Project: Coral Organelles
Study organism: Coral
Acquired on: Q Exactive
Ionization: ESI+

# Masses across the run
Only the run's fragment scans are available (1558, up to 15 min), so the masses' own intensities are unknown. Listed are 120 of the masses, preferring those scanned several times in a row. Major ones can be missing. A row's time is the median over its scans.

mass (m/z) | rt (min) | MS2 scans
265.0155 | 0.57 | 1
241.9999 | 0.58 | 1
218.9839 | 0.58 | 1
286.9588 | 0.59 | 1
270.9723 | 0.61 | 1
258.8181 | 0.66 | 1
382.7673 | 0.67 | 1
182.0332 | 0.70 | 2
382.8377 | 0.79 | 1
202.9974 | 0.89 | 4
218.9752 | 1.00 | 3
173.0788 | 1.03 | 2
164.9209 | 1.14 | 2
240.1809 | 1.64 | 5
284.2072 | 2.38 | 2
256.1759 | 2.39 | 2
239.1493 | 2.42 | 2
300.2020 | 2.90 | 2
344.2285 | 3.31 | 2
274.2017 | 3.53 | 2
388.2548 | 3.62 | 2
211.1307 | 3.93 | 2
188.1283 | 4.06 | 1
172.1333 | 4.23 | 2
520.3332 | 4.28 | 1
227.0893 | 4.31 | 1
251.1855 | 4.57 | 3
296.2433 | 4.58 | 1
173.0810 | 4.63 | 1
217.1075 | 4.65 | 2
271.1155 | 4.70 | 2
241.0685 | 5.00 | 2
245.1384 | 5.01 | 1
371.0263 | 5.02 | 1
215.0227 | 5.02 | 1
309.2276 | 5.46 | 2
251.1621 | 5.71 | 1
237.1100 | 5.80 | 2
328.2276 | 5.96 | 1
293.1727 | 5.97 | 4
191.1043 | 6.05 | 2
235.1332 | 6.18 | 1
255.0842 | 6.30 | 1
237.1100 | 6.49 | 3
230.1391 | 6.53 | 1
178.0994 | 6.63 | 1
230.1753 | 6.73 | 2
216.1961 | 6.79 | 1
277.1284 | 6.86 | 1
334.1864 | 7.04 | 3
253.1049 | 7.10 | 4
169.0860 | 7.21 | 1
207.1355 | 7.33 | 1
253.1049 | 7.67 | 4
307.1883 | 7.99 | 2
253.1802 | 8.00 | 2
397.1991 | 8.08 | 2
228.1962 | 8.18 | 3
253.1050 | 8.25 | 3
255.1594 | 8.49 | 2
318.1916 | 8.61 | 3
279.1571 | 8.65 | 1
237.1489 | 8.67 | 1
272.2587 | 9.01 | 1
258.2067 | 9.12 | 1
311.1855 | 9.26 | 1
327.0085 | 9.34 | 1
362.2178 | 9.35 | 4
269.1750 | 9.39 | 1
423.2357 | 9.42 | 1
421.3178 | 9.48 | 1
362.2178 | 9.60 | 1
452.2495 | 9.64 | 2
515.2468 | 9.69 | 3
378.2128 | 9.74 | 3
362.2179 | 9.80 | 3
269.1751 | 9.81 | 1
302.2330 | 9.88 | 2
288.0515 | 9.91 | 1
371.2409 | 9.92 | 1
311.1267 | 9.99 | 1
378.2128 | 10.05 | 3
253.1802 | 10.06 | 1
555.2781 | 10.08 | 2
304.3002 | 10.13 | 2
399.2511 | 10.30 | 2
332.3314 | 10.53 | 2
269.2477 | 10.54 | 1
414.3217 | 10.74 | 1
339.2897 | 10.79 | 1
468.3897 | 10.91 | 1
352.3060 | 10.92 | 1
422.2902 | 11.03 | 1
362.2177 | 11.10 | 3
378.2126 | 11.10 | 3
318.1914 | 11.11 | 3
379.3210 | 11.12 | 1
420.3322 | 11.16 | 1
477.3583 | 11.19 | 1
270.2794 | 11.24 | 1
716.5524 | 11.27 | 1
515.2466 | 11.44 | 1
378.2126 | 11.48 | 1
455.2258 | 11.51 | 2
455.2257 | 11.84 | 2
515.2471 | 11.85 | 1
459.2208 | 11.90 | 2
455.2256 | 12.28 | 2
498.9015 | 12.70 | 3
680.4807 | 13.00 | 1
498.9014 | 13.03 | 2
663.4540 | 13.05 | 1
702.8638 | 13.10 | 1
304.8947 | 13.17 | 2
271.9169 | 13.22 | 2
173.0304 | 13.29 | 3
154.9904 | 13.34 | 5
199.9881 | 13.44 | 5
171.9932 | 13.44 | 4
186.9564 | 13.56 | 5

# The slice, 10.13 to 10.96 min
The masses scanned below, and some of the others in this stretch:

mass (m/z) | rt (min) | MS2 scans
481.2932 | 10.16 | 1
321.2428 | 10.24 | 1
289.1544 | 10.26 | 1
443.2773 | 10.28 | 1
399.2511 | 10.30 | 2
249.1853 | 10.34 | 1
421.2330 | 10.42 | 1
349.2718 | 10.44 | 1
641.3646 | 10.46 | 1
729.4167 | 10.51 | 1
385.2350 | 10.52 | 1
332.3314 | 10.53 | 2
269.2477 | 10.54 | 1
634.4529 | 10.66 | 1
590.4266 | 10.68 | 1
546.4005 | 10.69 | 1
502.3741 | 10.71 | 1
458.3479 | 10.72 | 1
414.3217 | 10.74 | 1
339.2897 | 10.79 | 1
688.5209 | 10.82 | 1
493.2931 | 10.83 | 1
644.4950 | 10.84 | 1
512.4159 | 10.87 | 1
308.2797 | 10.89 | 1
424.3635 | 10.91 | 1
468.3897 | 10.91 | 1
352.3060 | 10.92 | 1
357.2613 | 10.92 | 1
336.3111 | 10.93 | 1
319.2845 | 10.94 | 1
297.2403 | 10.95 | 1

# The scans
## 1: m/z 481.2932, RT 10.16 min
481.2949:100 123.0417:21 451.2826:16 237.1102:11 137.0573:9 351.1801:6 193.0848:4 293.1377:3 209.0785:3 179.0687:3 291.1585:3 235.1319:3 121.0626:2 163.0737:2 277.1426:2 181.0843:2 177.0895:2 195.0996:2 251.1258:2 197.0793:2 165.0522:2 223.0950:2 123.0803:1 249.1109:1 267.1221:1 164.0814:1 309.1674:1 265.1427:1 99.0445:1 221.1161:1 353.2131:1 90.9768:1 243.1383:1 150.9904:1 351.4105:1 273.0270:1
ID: Neutral losses: CH2O to 451.2826. Small ions: 99.0445 C5H7O2+.

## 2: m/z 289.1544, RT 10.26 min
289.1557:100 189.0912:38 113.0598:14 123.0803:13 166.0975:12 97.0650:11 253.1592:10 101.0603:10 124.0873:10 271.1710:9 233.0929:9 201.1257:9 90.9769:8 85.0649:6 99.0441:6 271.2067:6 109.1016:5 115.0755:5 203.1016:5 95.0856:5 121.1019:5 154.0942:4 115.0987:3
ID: Ion formula C12H27NaO4P+; adduct and structure open. This ion alone may not settle the call.

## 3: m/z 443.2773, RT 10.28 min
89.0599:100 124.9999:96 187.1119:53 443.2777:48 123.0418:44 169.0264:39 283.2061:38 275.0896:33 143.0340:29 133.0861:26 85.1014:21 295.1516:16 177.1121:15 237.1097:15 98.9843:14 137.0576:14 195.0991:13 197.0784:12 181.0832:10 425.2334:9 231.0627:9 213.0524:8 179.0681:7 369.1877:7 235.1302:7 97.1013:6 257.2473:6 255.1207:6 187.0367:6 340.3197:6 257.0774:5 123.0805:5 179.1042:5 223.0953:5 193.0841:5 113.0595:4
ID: Ion C20H44O8P+, likely [M+H]+ of C20H43O8P; structure open. Estimated probability 0.75.
Candidates for C20H43O8P [M+H]+, with the chance of each:
CCCCCCCCCCCCOCCOCCOCCOCCOP(=O)(O)O, p=0.44
bis[2-(2-hexoxyethoxy)ethyl] hydrogen phosphate, CCCCCCOCCOCCOP(=O)(O)OCCOCCOCCCCCC, p=0.17
none of these, p=0.39
Peak formulas, by exact mass:
85.1014 C6H13+
89.0599 C4H9O2+
97.1013 C7H13+
98.9843 H4O4P+
113.0595 C6H9O2+
124.9999 C2H6O4P+
133.0861 C6H13O3+
143.0340 C6H7O4+
169.0264 C4H10O5P+
177.1121 C8H17O4+
187.0367 C4H12O6P+
187.1119 C13H15O+
213.0524 C6H14O6P+
231.0627 C6H16O7P+
257.2473 C16H33O2+
275.0896 C8H20O8P+
443.2777 C20H44O8P+ (precursor)

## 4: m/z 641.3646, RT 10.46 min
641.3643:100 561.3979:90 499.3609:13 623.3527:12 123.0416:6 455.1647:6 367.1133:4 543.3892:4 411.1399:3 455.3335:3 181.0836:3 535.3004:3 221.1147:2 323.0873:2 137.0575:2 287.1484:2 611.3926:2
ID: Neutral losses: H2O to 623.3527, HPO3 to 561.3979. Tentative formulas, best first: C28H59NaO12P+ 0.47.

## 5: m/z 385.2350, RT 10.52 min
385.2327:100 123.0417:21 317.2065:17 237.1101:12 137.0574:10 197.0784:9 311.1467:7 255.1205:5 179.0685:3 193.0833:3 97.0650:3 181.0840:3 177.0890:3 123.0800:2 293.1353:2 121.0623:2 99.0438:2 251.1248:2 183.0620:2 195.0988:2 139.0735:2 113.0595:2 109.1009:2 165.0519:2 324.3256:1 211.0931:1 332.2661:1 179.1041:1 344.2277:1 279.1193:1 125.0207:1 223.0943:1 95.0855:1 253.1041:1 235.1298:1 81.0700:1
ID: Small ions: 113.0595 C6H9O2+, 109.1009 C8H13+, 99.0438 C5H7O2+, 97.0650 C6H9O+.

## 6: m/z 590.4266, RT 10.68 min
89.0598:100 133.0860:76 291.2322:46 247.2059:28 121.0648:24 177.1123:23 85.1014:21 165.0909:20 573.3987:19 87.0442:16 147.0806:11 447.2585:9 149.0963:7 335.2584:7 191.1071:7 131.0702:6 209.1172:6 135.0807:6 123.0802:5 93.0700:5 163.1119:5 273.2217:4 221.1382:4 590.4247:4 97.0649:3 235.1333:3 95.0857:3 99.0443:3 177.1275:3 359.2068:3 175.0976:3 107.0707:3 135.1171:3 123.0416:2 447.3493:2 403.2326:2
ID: Tentatively CCCCCCCCCc1ccc(OCCOCCOCCOCCOCCOCCOCCOCCO)cc1 or a related isomer (C31H56O9, [M+NH4]+). Estimated probability 0.52. Likely class: Phenol ethers.
Candidates for C31H56O9 [M+NH4]+, with the chance of each:
CCCCCCCCCc1ccc(OCCOCCOCCOCCOCCOCCOCCOCCO)cc1, p=0.30
CCCCCCC(C)(C)c1ccc(OCCOCCOCCOCCOCCOCCOCCOCCO)cc1, p=0.20
none of these, p=0.50
Peak formulas, by exact mass:
85.1014 C6H13+
87.0442 C4H7O2+
93.0700 C7H9+
121.0648 C8H9O+
131.0702 C6H11O3+
135.0807 C9H11O+
147.0806 C10H11O+
149.0963 C10H13O+
163.1119 C11H15O+
165.0909 C10H13O2+
191.1071 C12H15O2+
209.1172 C12H17O3+
247.2059 C17H27O+
273.2217 C19H29O+
291.2322 C19H31O2+
447.2585 C22H39O9+
573.3987 C31H57O9+
590.4247 C31H60NO9+ (precursor)

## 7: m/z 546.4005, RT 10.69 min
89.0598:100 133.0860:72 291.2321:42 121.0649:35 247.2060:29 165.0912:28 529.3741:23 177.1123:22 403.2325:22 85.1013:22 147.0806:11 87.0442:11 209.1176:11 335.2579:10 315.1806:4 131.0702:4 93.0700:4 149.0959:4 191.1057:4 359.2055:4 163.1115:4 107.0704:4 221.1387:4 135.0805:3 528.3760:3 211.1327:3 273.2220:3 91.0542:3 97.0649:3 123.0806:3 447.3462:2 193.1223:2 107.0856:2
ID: Tentatively CCCCCCCCCc1ccc(OCCOCCOCCOCCOCCOCCOCCO)cc1 or a related isomer (C29H52O8, [M+NH4]+). Estimated probability 0.52. Likely class: Benzene and substituted derivatives.
Candidates for C29H52O8 [M+NH4]+, with the chance of each:
CCCCCCCCCc1ccc(OCCOCCOCCOCCOCCOCCOCCO)cc1, p=0.22
CCCCCCC(C)(C)c1ccc(OCCOCCOCCOCCOCCOCCOCCO)cc1, p=0.18
none of these, p=0.60
Peak formulas, by exact mass:
85.1013 C6H13+
87.0442 C4H7O2+
121.0649 C8H9O+
131.0702 C6H11O3+
147.0806 C10H11O+
165.0912 C10H13O2+
209.1176 C12H17O3+
247.2060 C17H27O+
291.2321 C19H31O2+
315.1806 C16H27O6+
403.2325 C20H35O8+
529.3741 C29H53O8+

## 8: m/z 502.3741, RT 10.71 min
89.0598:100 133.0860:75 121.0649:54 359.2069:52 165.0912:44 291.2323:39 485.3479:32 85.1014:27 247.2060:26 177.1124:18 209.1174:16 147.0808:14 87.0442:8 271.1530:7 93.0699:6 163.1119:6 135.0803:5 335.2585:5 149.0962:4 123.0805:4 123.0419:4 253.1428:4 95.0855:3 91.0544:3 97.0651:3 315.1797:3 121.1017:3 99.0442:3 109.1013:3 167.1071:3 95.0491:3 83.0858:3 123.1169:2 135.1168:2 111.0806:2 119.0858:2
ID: Ion C27H52NO7+, likely [M+NH4]+ of C27H48O7; structure open. Estimated probability 1.00. Likely class: Benzene and substituted derivatives.
Candidates for C27H48O7 [M+NH4]+, with the chance of each:
CCCCCCC(C)(C)c1ccc(OCCOCCOCCOCCOCCOCCO)cc1, p=0.21
CCCCCCCCCc1ccc(OCCOCCOCCOCCOCCOCCO)cc1, p=0.14
none of these, p=0.65
Peak formulas, by exact mass:
85.1014 C6H13+
87.0442 C4H7O2+
93.0699 C7H9+
121.0649 C8H9O+
135.0803 C9H11O+
147.0808 C10H11O+
149.0962 C10H13O+
163.1119 C11H15O+
165.0912 C10H13O2+
209.1174 C12H17O3+
247.2060 C17H27O+
359.2069 C18H31O7+
485.3479 C27H49O7+

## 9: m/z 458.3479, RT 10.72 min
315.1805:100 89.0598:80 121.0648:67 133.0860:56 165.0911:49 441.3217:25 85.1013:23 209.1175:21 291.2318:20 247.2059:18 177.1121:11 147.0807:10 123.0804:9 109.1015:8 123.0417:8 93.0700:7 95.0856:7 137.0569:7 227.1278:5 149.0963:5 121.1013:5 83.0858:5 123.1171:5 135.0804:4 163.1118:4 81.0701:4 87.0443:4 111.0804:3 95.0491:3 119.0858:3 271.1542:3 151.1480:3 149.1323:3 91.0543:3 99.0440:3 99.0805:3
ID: Ion C25H48NO6+, likely [M+NH4]+ of C25H44O6; structure open. Estimated probability 0.99. Likely class: Benzene and substituted derivatives.
Candidates for C25H44O6 [M+NH4]+, with the chance of each:
CCCCCCC(C)(C)c1ccc(OCCOCCOCCOCCOCCO)cc1, p=0.28
CCCCCCCCCc1ccc(OCCOCCOCCOCCOCCO)cc1, p=0.14
none of these, p=0.58
Peak formulas, by exact mass:
83.0858 C6H11+
85.1013 C6H13+
93.0700 C7H9+
95.0856 C7H11+
109.1015 C8H13+
121.0648 C8H9O+
121.1013 C9H13+
123.1171 C9H15+
135.0804 C9H11O+
147.0807 C10H11O+
149.0963 C10H13O+
165.0911 C10H13O2+
209.1175 C12H17O3+
227.1278 C12H19O4+
247.2059 C17H27O+
315.1805 C16H27O6+
441.3217 C25H45O6+

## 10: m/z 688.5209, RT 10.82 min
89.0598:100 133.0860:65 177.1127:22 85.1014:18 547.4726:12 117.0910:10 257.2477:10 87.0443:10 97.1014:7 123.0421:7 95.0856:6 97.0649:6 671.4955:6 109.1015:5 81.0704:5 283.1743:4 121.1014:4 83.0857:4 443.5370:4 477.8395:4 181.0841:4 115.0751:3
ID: Tentatively CCCCCCCCCCCCOCCOCCOCCOCCOCCOCCOCCOCCOCCOCCOCCO or a related isomer (C34H70O12, [M+NH4]+). Estimated probability 0.50. Likely class: Organooxygen compounds.
Peak formulas, by exact mass:
81.0704 C6H9+
85.1014 C6H13+
87.0443 C4H7O2+
89.0598 C4H9O2+
95.0856 C7H11+
97.0649 C6H9O+
97.1014 C7H13+
109.1015 C8H13+
117.0910 C6H13O2+
121.1014 C9H13+
133.0860 C6H13O3+
177.1127 C8H17O4+
257.2477 C16H33O2+
671.4955 C34H71O12+

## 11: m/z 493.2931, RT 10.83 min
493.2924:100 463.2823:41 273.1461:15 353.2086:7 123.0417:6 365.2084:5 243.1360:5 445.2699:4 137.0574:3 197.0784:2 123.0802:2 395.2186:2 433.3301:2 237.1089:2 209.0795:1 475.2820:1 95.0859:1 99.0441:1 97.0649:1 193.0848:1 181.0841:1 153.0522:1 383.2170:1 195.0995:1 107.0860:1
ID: Tentative composition C29H42NaO5+. Estimated probability 0.63.
Peak formulas, by exact mass:
137.0574 C6H10NaO2+
197.0784 C8H14NaO4+
243.1360 C14H20NaO2+
273.1461 C15H22NaO3+
353.2086 C21H30NaO3+
365.2084 C22H30NaO3+
395.2186 C23H32NaO4+
463.2823 C28H40NaO4+
493.2924 C29H42NaO5+ (precursor)

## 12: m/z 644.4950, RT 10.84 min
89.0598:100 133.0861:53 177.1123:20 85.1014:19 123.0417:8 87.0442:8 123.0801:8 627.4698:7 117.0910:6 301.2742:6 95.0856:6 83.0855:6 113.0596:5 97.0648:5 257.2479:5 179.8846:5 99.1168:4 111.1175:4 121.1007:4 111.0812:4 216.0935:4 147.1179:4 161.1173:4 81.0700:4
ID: Tentatively CCCCCCCCCCCCOCCOCCOCCOCCOCCOCCOCCOCCOCCOCCO or a related isomer (C32H66O11, [M+NH4]+). Estimated probability 0.65. Likely class: Organooxygen compounds.
Peak formulas, by exact mass:
83.0855 C6H11+
85.1014 C6H13+
87.0442 C4H7O2+
89.0598 C4H9O2+
95.0856 C7H11+
97.0648 C6H9O+
99.1168 C7H15+
111.1175 C8H15+
113.0596 C6H9O2+
117.0910 C6H13O2+
121.1007 C9H13+
133.0861 C6H13O3+
177.1123 C8H17O4+
257.2479 C16H33O2+
301.2742 C18H37O3+
627.4698 C32H67O11+

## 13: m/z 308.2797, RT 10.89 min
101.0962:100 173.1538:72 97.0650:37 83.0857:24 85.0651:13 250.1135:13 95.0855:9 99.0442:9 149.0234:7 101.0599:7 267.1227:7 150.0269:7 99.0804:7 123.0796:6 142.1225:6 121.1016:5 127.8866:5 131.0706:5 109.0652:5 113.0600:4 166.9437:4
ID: Small ions: 101.0962 C6H13O+, 101.0599 C5H9O2+, 99.0804 C6H11O+, 99.0442 C5H7O2+, 97.0650 C6H9O+, 95.0855 C7H11+, 85.0651 C5H9O+, 83.0857 C6H11+.

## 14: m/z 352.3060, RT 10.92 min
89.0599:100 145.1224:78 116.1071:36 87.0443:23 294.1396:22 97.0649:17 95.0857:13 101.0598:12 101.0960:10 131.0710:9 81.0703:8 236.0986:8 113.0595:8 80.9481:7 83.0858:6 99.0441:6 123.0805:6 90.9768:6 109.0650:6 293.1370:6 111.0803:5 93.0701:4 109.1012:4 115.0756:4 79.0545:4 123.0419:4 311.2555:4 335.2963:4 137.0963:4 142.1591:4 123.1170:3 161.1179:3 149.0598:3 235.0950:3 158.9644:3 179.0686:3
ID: Small ions: 145.1224 C8H17O2+, 116.1071 C6H14NO+, 113.0595 C6H9O2+, 109.0650 C7H9O+, 101.0960 C6H13O+, 101.0598 C5H9O2+, 99.0441 C5H7O2+, 97.0649 C6H9O+, 95.0857 C7H11+, 89.0599 C4H9O2+, 87.0443 C4H7O2+, 83.0858 C6H11+, 81.0703 C6H9+.

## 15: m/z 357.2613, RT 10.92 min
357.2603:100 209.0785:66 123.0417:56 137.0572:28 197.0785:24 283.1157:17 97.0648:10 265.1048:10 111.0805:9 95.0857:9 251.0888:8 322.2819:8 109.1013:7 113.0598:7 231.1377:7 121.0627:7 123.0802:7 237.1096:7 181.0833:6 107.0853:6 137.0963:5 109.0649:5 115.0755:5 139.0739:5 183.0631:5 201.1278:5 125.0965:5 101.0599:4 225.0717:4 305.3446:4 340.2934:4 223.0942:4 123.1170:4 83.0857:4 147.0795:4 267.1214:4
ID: Small ions: 137.0963 C9H13O+, 125.0965 C8H13O+, 123.1170 C9H15+, 115.0755 C6H11O2+, 113.0598 C6H9O2+, 111.0805 C7H11O+, 109.1013 C8H13+, 109.0649 C7H9O+, 107.0853 C8H11+, 101.0599 C5H9O2+, 97.0648 C6H9O+, 95.0857 C7H11+, 83.0857 C6H11+.

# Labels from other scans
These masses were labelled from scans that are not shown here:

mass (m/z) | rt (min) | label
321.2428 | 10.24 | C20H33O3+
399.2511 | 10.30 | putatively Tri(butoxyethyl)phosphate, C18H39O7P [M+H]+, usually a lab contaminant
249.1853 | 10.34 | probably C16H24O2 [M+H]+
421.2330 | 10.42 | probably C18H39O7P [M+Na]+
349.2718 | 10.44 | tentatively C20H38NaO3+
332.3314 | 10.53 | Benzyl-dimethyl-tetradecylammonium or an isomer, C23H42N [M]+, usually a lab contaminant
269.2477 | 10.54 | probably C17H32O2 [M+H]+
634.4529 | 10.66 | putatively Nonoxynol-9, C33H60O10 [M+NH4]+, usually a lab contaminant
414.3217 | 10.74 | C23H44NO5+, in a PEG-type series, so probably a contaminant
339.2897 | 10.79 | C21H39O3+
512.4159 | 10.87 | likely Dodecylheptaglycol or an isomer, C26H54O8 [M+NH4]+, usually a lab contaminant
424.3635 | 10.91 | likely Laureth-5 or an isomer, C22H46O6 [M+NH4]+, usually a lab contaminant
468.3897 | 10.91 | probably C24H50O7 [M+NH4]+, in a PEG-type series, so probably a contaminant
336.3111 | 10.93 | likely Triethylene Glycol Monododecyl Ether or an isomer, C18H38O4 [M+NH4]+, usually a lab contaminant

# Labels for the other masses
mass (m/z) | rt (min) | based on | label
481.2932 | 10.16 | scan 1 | no label
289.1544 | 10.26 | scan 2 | probably C12H27NaO4P+
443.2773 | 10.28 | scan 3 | probably C20H43O8P [M+H]+
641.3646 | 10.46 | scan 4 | no label
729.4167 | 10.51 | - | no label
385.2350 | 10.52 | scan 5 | no label
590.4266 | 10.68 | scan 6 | tentatively CCCCCCCCCc1ccc(OCCOCCOCCOCCOCCOCCOCCOCCO)cc1 or an isomer, C31H56O9 [M+NH4]+, usually a lab contaminant
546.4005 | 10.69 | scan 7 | tentatively CCCCCCCCCc1ccc(OCCOCCOCCOCCOCCOCCOCCO)cc1 or an isomer, C29H52O8 [M+NH4]+, usually a lab contaminant
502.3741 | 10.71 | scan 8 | probably C27H48O7 [M+NH4]+, in a PEG-type series, so probably a contaminant
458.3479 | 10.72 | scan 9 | probably C25H44O6 [M+NH4]+, in a PEG-type series, so probably a contaminant
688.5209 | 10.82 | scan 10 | tentatively CCCCCCCCCCCCOCCOCCOCCOCCOCCOCCOCCOCCOCCOCCOCCO or an isomer, C34H70O12 [M+NH4]+, usually a lab contaminant
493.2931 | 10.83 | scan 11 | tentatively C29H42NaO5+
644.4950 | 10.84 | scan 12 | tentatively CCCCCCCCCCCCOCCOCCOCCOCCOCCOCCOCCOCCOCCOCCO or an isomer, C32H66O11 [M+NH4]+, usually a lab contaminant
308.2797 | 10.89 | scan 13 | no label
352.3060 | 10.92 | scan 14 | no label
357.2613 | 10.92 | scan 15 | no label
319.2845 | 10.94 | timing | probably [M+H]+ of the molecule that gives 336.3111 (likely Triethylene Glycol Monododecyl Ether or an isomer), usually a lab contaminant
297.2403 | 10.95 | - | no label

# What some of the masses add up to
- At 10.93 min, 2 masses probably come from one molecule, likely Triethylene Glycol Monododecyl Ether or an isomer (C18H38O4), usually a lab contaminant: 336.3111 [M+NH4]+ and 319.2845 [M+H]+.